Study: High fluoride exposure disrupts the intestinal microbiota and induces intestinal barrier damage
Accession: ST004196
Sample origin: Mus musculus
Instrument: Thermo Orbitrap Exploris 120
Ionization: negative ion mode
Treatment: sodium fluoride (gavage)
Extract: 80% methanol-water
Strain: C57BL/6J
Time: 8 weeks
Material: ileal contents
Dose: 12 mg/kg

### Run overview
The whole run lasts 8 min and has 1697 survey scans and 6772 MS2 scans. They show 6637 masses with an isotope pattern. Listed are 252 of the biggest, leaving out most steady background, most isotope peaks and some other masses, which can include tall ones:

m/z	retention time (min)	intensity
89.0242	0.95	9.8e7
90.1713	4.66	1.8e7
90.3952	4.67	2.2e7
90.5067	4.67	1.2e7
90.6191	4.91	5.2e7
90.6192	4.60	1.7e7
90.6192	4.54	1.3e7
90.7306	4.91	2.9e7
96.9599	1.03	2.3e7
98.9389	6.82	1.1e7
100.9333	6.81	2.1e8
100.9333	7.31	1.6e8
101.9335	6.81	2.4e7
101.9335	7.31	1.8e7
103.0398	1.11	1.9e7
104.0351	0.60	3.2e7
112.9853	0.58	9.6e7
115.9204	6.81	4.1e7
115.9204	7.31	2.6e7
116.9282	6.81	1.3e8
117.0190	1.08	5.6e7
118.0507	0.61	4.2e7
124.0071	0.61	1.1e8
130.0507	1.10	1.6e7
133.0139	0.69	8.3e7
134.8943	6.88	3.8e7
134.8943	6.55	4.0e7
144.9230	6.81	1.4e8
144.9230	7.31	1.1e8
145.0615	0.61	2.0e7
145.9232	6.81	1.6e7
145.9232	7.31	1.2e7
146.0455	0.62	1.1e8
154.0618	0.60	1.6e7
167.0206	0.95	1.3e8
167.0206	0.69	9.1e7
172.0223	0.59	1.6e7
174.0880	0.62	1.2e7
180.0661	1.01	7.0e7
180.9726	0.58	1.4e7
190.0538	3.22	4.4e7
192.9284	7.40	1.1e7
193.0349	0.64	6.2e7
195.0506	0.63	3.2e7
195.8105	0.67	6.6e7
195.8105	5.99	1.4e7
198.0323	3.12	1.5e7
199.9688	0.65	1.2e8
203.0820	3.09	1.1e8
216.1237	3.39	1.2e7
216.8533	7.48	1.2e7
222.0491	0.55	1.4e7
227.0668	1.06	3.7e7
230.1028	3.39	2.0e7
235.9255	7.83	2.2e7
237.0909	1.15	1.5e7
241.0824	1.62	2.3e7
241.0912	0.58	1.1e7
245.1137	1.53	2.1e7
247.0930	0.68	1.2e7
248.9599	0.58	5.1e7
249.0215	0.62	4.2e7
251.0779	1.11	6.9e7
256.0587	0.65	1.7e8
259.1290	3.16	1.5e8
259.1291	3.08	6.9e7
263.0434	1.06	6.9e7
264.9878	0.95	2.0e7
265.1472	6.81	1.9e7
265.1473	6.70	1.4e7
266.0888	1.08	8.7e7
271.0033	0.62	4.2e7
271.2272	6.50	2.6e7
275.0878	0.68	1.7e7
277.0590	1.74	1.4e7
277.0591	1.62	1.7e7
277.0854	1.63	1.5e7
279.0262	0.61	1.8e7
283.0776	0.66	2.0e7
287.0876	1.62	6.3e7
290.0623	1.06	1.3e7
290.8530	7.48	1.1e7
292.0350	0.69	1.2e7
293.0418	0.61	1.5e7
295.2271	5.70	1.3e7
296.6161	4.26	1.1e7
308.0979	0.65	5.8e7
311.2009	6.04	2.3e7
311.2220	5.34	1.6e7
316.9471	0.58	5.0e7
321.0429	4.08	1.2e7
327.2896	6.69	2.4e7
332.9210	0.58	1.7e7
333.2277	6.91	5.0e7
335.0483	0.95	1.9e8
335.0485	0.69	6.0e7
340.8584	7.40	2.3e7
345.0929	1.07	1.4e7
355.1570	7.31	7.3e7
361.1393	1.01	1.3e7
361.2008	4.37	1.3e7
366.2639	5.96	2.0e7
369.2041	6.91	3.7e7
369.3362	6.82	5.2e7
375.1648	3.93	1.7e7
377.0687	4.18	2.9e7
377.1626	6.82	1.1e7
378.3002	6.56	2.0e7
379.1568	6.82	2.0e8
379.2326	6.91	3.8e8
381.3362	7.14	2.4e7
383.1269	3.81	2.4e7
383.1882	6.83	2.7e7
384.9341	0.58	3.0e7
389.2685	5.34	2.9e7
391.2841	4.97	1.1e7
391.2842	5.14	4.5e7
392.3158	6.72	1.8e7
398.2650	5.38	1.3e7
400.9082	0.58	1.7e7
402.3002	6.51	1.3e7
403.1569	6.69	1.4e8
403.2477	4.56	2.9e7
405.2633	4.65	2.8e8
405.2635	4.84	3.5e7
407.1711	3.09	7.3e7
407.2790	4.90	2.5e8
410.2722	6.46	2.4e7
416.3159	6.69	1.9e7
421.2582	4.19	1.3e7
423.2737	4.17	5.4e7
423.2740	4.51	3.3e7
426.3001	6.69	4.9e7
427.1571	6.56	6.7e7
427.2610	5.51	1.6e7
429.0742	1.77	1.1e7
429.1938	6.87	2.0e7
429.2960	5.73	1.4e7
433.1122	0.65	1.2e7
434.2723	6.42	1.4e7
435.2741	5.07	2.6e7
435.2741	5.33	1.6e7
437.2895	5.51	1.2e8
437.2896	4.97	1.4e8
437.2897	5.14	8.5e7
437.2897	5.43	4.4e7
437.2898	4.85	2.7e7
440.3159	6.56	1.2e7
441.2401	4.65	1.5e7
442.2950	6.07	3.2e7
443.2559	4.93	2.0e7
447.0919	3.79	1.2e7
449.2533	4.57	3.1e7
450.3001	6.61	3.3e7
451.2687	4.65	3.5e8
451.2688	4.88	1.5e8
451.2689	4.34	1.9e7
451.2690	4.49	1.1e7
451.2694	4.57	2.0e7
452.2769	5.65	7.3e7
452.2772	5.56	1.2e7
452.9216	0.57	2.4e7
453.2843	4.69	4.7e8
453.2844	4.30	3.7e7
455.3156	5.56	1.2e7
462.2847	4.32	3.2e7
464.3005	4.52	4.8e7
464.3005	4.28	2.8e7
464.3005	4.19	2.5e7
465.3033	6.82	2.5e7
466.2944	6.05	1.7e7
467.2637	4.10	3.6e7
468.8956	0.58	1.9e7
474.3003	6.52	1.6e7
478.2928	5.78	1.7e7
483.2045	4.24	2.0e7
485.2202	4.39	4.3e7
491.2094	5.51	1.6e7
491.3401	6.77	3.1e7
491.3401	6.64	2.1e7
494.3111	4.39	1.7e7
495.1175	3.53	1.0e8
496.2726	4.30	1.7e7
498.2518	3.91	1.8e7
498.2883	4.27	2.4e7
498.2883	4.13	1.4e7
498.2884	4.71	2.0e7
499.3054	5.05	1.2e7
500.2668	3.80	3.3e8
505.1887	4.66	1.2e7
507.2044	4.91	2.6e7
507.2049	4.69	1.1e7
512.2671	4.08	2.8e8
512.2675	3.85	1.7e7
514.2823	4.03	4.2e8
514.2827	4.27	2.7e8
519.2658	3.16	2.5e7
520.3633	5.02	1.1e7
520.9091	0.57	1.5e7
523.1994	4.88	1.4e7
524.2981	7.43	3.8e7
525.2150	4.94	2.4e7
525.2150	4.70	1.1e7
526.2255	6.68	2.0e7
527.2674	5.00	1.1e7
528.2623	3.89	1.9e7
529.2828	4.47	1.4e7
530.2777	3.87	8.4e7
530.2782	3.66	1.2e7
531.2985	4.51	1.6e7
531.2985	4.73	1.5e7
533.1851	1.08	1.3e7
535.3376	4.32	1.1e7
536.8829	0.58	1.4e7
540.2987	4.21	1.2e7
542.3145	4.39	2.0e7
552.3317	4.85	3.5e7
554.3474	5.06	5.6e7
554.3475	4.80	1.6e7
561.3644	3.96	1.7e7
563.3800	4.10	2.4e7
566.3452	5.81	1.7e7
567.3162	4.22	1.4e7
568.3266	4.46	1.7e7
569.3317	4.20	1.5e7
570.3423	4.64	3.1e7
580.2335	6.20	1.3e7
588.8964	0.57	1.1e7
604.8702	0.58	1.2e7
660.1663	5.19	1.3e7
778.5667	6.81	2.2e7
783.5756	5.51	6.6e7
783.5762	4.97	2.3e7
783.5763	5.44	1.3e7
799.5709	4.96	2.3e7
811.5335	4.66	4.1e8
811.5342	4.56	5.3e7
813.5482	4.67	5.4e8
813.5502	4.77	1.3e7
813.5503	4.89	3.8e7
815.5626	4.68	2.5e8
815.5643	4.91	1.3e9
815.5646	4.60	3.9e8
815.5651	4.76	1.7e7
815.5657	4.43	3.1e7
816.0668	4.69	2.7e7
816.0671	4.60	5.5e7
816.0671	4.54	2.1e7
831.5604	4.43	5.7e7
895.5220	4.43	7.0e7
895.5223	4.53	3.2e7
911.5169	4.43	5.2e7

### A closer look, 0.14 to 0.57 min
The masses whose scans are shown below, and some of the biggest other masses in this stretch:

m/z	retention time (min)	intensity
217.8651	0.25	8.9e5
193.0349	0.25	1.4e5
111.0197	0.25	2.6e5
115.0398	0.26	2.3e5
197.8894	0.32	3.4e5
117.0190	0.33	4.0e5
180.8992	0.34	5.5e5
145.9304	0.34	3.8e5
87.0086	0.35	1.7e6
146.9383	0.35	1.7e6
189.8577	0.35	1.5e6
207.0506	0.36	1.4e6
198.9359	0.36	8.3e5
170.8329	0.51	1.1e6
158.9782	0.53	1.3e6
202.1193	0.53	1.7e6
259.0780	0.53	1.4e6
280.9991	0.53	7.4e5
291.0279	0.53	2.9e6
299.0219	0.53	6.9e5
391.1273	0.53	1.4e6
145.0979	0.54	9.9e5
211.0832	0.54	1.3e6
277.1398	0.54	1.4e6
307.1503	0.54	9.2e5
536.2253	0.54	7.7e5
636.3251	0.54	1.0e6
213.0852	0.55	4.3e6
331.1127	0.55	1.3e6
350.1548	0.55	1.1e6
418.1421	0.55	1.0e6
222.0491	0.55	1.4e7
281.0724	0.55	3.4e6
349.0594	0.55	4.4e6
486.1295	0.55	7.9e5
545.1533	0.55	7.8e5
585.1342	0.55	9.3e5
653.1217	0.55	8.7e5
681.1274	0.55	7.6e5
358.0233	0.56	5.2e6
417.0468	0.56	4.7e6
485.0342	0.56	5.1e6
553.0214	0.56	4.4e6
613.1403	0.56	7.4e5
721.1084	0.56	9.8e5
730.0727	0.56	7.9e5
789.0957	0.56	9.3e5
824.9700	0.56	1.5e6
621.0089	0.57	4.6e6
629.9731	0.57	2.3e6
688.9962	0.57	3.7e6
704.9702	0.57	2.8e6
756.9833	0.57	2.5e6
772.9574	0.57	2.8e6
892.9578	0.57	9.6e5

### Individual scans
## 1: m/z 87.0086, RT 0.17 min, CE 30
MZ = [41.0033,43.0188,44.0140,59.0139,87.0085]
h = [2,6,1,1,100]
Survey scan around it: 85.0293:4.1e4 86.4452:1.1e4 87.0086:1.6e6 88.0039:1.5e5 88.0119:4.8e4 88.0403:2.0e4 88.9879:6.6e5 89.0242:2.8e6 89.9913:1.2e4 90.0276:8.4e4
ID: Composition C3H3O3-; not identified further.
Fragment ions:
  41.0033: C2HO-
  43.0188: C2H3O-
  59.0139: C2H3O2-
  87.0085: C3H3O3- (precursor)

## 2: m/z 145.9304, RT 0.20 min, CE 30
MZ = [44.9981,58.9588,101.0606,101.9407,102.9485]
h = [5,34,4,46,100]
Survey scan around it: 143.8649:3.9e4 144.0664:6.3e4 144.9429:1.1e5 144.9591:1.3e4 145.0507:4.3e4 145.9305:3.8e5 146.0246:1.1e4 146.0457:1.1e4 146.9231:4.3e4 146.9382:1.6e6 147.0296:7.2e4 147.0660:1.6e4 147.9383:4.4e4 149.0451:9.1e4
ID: Likely inorganic or metal-containing ion.

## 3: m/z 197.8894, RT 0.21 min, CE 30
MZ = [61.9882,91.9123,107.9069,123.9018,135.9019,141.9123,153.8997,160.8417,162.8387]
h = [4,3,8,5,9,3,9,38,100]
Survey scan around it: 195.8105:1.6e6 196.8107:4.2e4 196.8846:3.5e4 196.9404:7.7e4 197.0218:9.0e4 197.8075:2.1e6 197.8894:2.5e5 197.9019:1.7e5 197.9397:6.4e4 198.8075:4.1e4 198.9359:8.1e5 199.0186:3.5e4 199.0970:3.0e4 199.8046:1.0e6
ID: Likely inorganic or metal-containing ion. The spectrum may be mixed.

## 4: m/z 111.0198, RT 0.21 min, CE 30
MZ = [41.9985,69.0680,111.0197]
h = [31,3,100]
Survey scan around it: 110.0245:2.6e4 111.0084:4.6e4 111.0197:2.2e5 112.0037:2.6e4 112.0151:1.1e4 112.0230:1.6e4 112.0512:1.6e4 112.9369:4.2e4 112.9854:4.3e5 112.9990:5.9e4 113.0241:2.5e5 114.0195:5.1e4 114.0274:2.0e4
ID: Composition C4H3N2O2-; not identified further.
Fragment ions:
  41.9985: CNO-
  111.0197: C4H3N2O2- (precursor)
Ranked candidates for C4H4N2O2 [M-H]-:
  Uracil, O=c1cc[nH]c(=O)[nH]1 (0.16)
  not listed (0.84)

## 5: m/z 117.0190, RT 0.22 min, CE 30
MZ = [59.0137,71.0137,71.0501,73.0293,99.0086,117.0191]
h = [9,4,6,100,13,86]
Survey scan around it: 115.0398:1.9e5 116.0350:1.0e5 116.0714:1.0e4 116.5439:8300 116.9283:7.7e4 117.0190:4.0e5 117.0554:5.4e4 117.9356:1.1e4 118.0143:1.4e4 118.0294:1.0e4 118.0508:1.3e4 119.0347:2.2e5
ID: Composition C4H5O4-; not identified further.
Fragment ions:
  59.0137: C2H3O2-
  71.0137: C3H3O2-
  73.0293: C3H5O2-
  99.0086: C4H3O3-
  117.0191: C4H5O4- (precursor)

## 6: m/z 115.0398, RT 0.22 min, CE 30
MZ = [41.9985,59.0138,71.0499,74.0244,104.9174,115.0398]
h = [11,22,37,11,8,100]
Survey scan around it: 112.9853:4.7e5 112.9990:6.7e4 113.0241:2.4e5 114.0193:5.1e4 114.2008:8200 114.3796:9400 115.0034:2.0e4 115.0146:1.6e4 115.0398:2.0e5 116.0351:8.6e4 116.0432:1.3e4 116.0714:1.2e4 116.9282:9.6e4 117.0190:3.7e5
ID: Ion C5H7O3-, likely [M-H]- of C5H8O3; structure open.
Fragment ions:
  59.0138: C2H3O2-
  71.0499: C4H7O-
  115.0398: C5H7O3- (precursor)

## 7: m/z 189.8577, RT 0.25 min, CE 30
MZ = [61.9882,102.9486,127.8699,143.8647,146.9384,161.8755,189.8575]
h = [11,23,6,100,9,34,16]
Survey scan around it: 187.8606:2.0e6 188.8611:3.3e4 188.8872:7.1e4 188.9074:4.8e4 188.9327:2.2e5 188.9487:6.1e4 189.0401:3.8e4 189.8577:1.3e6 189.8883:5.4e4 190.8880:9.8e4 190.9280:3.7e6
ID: Likely inorganic or metal-containing ion.

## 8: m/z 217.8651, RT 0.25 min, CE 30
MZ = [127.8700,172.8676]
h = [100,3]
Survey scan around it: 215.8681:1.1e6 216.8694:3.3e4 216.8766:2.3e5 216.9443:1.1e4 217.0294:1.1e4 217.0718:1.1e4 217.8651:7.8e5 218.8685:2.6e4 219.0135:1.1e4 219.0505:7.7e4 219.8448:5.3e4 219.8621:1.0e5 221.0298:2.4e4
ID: Likely inorganic or metal-containing ion.

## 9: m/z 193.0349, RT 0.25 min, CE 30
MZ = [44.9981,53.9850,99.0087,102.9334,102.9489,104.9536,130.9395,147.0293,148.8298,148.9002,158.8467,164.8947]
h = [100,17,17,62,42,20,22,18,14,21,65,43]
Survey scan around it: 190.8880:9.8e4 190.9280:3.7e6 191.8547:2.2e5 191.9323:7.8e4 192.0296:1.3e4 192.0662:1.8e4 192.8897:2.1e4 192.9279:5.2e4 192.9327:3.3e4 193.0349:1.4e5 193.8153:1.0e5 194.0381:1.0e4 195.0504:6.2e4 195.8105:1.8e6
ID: Tentative composition C6H9O7-. Some main peaks are unassigned, so the spectrum may be mixed. The spectrum may be mixed.

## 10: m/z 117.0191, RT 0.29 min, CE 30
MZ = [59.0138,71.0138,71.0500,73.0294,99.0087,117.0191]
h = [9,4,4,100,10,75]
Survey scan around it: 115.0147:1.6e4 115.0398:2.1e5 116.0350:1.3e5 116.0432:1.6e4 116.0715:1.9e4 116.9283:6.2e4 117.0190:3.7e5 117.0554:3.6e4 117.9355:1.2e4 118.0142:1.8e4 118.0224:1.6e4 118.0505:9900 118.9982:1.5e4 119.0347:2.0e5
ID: Composition C4H5O4-; not identified further.
Fragment ions:
  59.0138: C2H3O2-
  73.0294: C3H5O2-
  99.0087: C4H3O3-
  117.0191: C4H5O4- (precursor)

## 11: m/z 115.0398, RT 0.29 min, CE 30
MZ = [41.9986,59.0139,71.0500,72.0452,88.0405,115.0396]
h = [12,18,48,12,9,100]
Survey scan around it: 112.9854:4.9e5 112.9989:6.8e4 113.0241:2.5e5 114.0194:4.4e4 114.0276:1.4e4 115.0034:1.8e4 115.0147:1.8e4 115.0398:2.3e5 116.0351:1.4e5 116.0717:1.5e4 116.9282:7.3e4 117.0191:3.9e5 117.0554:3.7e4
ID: Ion C5H7O3-, likely [M-H]- of C5H8O3; structure open.
Fragment ions:
  59.0139: C2H3O2-
  71.0500: C4H7O-
  115.0396: C5H7O3- (precursor)
Ranked candidates for C5H8O3 [M-H]-:
  5-oxopentanoate, O=CCCCC(=O)O (0.15)
  4-hydroxypent-2-enoic acid, CC(O)C=CC(=O)O (0.03)
  not listed (0.82)

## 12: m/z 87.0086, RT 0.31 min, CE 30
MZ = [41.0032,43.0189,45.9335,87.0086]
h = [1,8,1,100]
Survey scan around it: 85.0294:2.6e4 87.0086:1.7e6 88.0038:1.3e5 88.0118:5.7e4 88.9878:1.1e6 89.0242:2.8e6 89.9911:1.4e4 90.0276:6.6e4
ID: Composition C3H3O3-; not identified further.
Fragment ions:
  41.0032: C2HO-
  43.0189: C2H3O-
  87.0086: C3H3O3- (precursor)

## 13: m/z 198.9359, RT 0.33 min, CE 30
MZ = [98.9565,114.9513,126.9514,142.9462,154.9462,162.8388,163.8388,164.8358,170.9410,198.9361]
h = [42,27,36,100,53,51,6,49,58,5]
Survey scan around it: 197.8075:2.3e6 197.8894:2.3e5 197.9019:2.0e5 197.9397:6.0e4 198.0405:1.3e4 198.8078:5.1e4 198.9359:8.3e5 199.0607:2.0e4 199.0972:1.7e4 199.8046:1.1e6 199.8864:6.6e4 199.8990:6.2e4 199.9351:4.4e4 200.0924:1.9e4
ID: Likely inorganic or metal-containing ion.

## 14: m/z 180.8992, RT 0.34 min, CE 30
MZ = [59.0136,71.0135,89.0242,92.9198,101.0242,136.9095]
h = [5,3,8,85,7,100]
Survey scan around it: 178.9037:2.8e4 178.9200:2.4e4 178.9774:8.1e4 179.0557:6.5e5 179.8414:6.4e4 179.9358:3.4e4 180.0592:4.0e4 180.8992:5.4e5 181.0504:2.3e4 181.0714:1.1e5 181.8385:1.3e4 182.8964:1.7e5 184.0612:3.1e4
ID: Likely inorganic or metal-containing ion.

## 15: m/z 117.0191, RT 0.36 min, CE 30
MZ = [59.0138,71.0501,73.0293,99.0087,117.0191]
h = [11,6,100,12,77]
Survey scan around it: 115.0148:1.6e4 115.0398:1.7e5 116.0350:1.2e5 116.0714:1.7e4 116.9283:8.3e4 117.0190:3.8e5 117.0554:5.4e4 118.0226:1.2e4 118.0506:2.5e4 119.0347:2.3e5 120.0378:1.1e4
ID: Composition C4H5O4-; not identified further.
Fragment ions:
  59.0138: C2H3O2-
  73.0293: C3H5O2-
  99.0087: C4H3O3-
  117.0191: C4H5O4- (precursor)

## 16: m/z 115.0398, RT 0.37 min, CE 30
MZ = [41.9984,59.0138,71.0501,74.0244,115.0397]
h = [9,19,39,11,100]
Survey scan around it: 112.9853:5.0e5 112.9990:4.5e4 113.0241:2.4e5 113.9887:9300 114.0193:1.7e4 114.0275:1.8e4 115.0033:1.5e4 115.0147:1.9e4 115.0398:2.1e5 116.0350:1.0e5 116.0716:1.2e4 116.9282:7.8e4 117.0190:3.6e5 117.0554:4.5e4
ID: Ion C5H7O3-, likely [M-H]- of C5H8O3; structure open.
Fragment ions:
  59.0138: C2H3O2-
  71.0501: C4H7O-
  115.0397: C5H7O3- (precursor)
Ranked candidates for C5H8O3 [M-H]-:
  5-oxopentanoate, O=CCCCC(=O)O (0.14)
  3-hydroxypent-3-enoic acid, CC=C(O)CC(=O)O (0.09)
  4-hydroxypent-2-enoic acid, CC(O)C=CC(=O)O (0.03)
  not listed (0.74)

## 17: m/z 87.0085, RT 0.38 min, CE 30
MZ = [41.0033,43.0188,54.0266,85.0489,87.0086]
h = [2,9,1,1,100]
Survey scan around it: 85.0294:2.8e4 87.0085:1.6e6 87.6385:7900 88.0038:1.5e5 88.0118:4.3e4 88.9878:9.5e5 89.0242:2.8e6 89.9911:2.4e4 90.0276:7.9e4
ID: Composition C3H3O3-; not identified further.
Fragment ions:
  41.0033: C2HO-
  43.0188: C2H3O-
  87.0086: C3H3O3- (precursor)

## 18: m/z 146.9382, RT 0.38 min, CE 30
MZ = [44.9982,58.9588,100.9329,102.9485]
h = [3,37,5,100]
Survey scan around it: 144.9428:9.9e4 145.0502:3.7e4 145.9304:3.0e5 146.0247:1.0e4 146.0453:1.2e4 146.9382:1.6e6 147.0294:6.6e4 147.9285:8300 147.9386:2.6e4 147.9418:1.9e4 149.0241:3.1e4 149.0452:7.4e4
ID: Probably not a sample metabolite as such: iron adduct ion, FeC2H3O4-.

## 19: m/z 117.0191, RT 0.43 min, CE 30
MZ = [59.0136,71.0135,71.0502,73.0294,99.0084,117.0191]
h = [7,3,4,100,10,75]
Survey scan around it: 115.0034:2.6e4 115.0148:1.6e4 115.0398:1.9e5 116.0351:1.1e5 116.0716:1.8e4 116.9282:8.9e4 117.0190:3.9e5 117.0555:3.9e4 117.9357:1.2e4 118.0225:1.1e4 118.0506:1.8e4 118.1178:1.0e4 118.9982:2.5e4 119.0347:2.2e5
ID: Composition C4H5O4-; not identified further.
Fragment ions:
  59.0136: C2H3O2-
  73.0294: C3H5O2-
  99.0084: C4H3O3-
  117.0191: C4H5O4- (precursor)

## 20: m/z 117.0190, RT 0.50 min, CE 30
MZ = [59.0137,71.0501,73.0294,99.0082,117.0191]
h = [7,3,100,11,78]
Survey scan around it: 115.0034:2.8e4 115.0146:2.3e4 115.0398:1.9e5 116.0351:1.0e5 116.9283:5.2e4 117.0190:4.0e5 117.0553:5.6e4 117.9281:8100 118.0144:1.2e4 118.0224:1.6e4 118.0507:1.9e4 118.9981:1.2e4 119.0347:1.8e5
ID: Composition C4H5O4-; not identified further.
Fragment ions:
  59.0137: C2H3O2-
  73.0294: C3H5O2-
  99.0082: C4H3O3-
  117.0191: C4H5O4- (precursor)

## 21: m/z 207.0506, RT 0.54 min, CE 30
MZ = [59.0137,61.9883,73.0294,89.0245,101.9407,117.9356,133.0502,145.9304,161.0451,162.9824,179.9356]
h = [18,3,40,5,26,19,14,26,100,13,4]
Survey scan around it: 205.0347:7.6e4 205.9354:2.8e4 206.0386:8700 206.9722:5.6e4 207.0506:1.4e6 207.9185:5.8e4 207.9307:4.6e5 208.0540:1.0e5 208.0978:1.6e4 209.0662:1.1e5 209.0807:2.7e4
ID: Composition C7H11O7-; not identified further.
Fragment ions:
  59.0137: C2H3O2-
  73.0294: C3H5O2-
  89.0245: C3H5O3-
  133.0502: C5H9O4-
  161.0451: C6H9O5-

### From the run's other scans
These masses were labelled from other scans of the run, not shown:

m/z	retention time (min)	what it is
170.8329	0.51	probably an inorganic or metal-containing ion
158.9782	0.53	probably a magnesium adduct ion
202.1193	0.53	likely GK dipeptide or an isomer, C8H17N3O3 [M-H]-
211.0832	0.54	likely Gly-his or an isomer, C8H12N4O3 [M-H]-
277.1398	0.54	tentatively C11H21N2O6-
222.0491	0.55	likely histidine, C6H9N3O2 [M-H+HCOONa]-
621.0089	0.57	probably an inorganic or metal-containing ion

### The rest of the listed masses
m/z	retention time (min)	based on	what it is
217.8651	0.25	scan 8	probably an inorganic or metal-containing ion
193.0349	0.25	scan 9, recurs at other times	tentatively C6H9O7- (the spectrum may be mixed) (perhaps background, or a peak's tail)
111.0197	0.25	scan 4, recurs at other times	C4H3N2O2- (perhaps background, or a peak's tail)
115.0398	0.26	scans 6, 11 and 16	probably C5H8O3 [M-H]-
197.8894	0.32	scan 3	probably an inorganic or metal-containing ion
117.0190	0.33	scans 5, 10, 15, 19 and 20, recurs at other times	C4H5O4- (perhaps background, or a peak's tail)
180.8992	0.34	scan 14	probably an inorganic or metal-containing ion
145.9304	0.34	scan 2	probably an inorganic or metal-containing ion
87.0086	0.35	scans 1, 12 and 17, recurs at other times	C3H3O3- (perhaps background, or a peak's tail)
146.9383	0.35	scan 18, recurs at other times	probably an iron adduct ion (perhaps background, or a peak's tail)
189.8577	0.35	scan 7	probably an inorganic or metal-containing ion
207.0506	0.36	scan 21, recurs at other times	C7H11O7- (perhaps background, or a peak's tail)
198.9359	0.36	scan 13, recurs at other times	probably an inorganic or metal-containing ion (perhaps background, or a peak's tail)
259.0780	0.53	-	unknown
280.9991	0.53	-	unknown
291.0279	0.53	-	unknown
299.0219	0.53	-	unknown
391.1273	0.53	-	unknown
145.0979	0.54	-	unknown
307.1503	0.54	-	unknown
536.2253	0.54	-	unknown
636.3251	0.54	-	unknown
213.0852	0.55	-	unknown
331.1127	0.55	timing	probably [2M+Na-2H]- of the molecule that gives 222.0491 (likely histidine)
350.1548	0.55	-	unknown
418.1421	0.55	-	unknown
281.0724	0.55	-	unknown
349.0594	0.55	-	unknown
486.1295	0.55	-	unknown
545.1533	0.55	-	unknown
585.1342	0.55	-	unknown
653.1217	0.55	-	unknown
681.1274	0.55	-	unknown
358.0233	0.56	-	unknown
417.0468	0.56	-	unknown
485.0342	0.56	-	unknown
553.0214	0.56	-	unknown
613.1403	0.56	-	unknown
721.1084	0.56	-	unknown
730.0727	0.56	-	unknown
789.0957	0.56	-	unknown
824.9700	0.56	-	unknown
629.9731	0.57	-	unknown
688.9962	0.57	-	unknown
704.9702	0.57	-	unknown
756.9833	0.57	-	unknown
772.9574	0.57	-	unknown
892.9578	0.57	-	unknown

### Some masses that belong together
- At 0.55 min, 2 masses probably come from one molecule, likely histidine (C6H9N3O2): 222.0491 [M-H+HCOONa]- and 331.1127 [2M+Na-2H]-.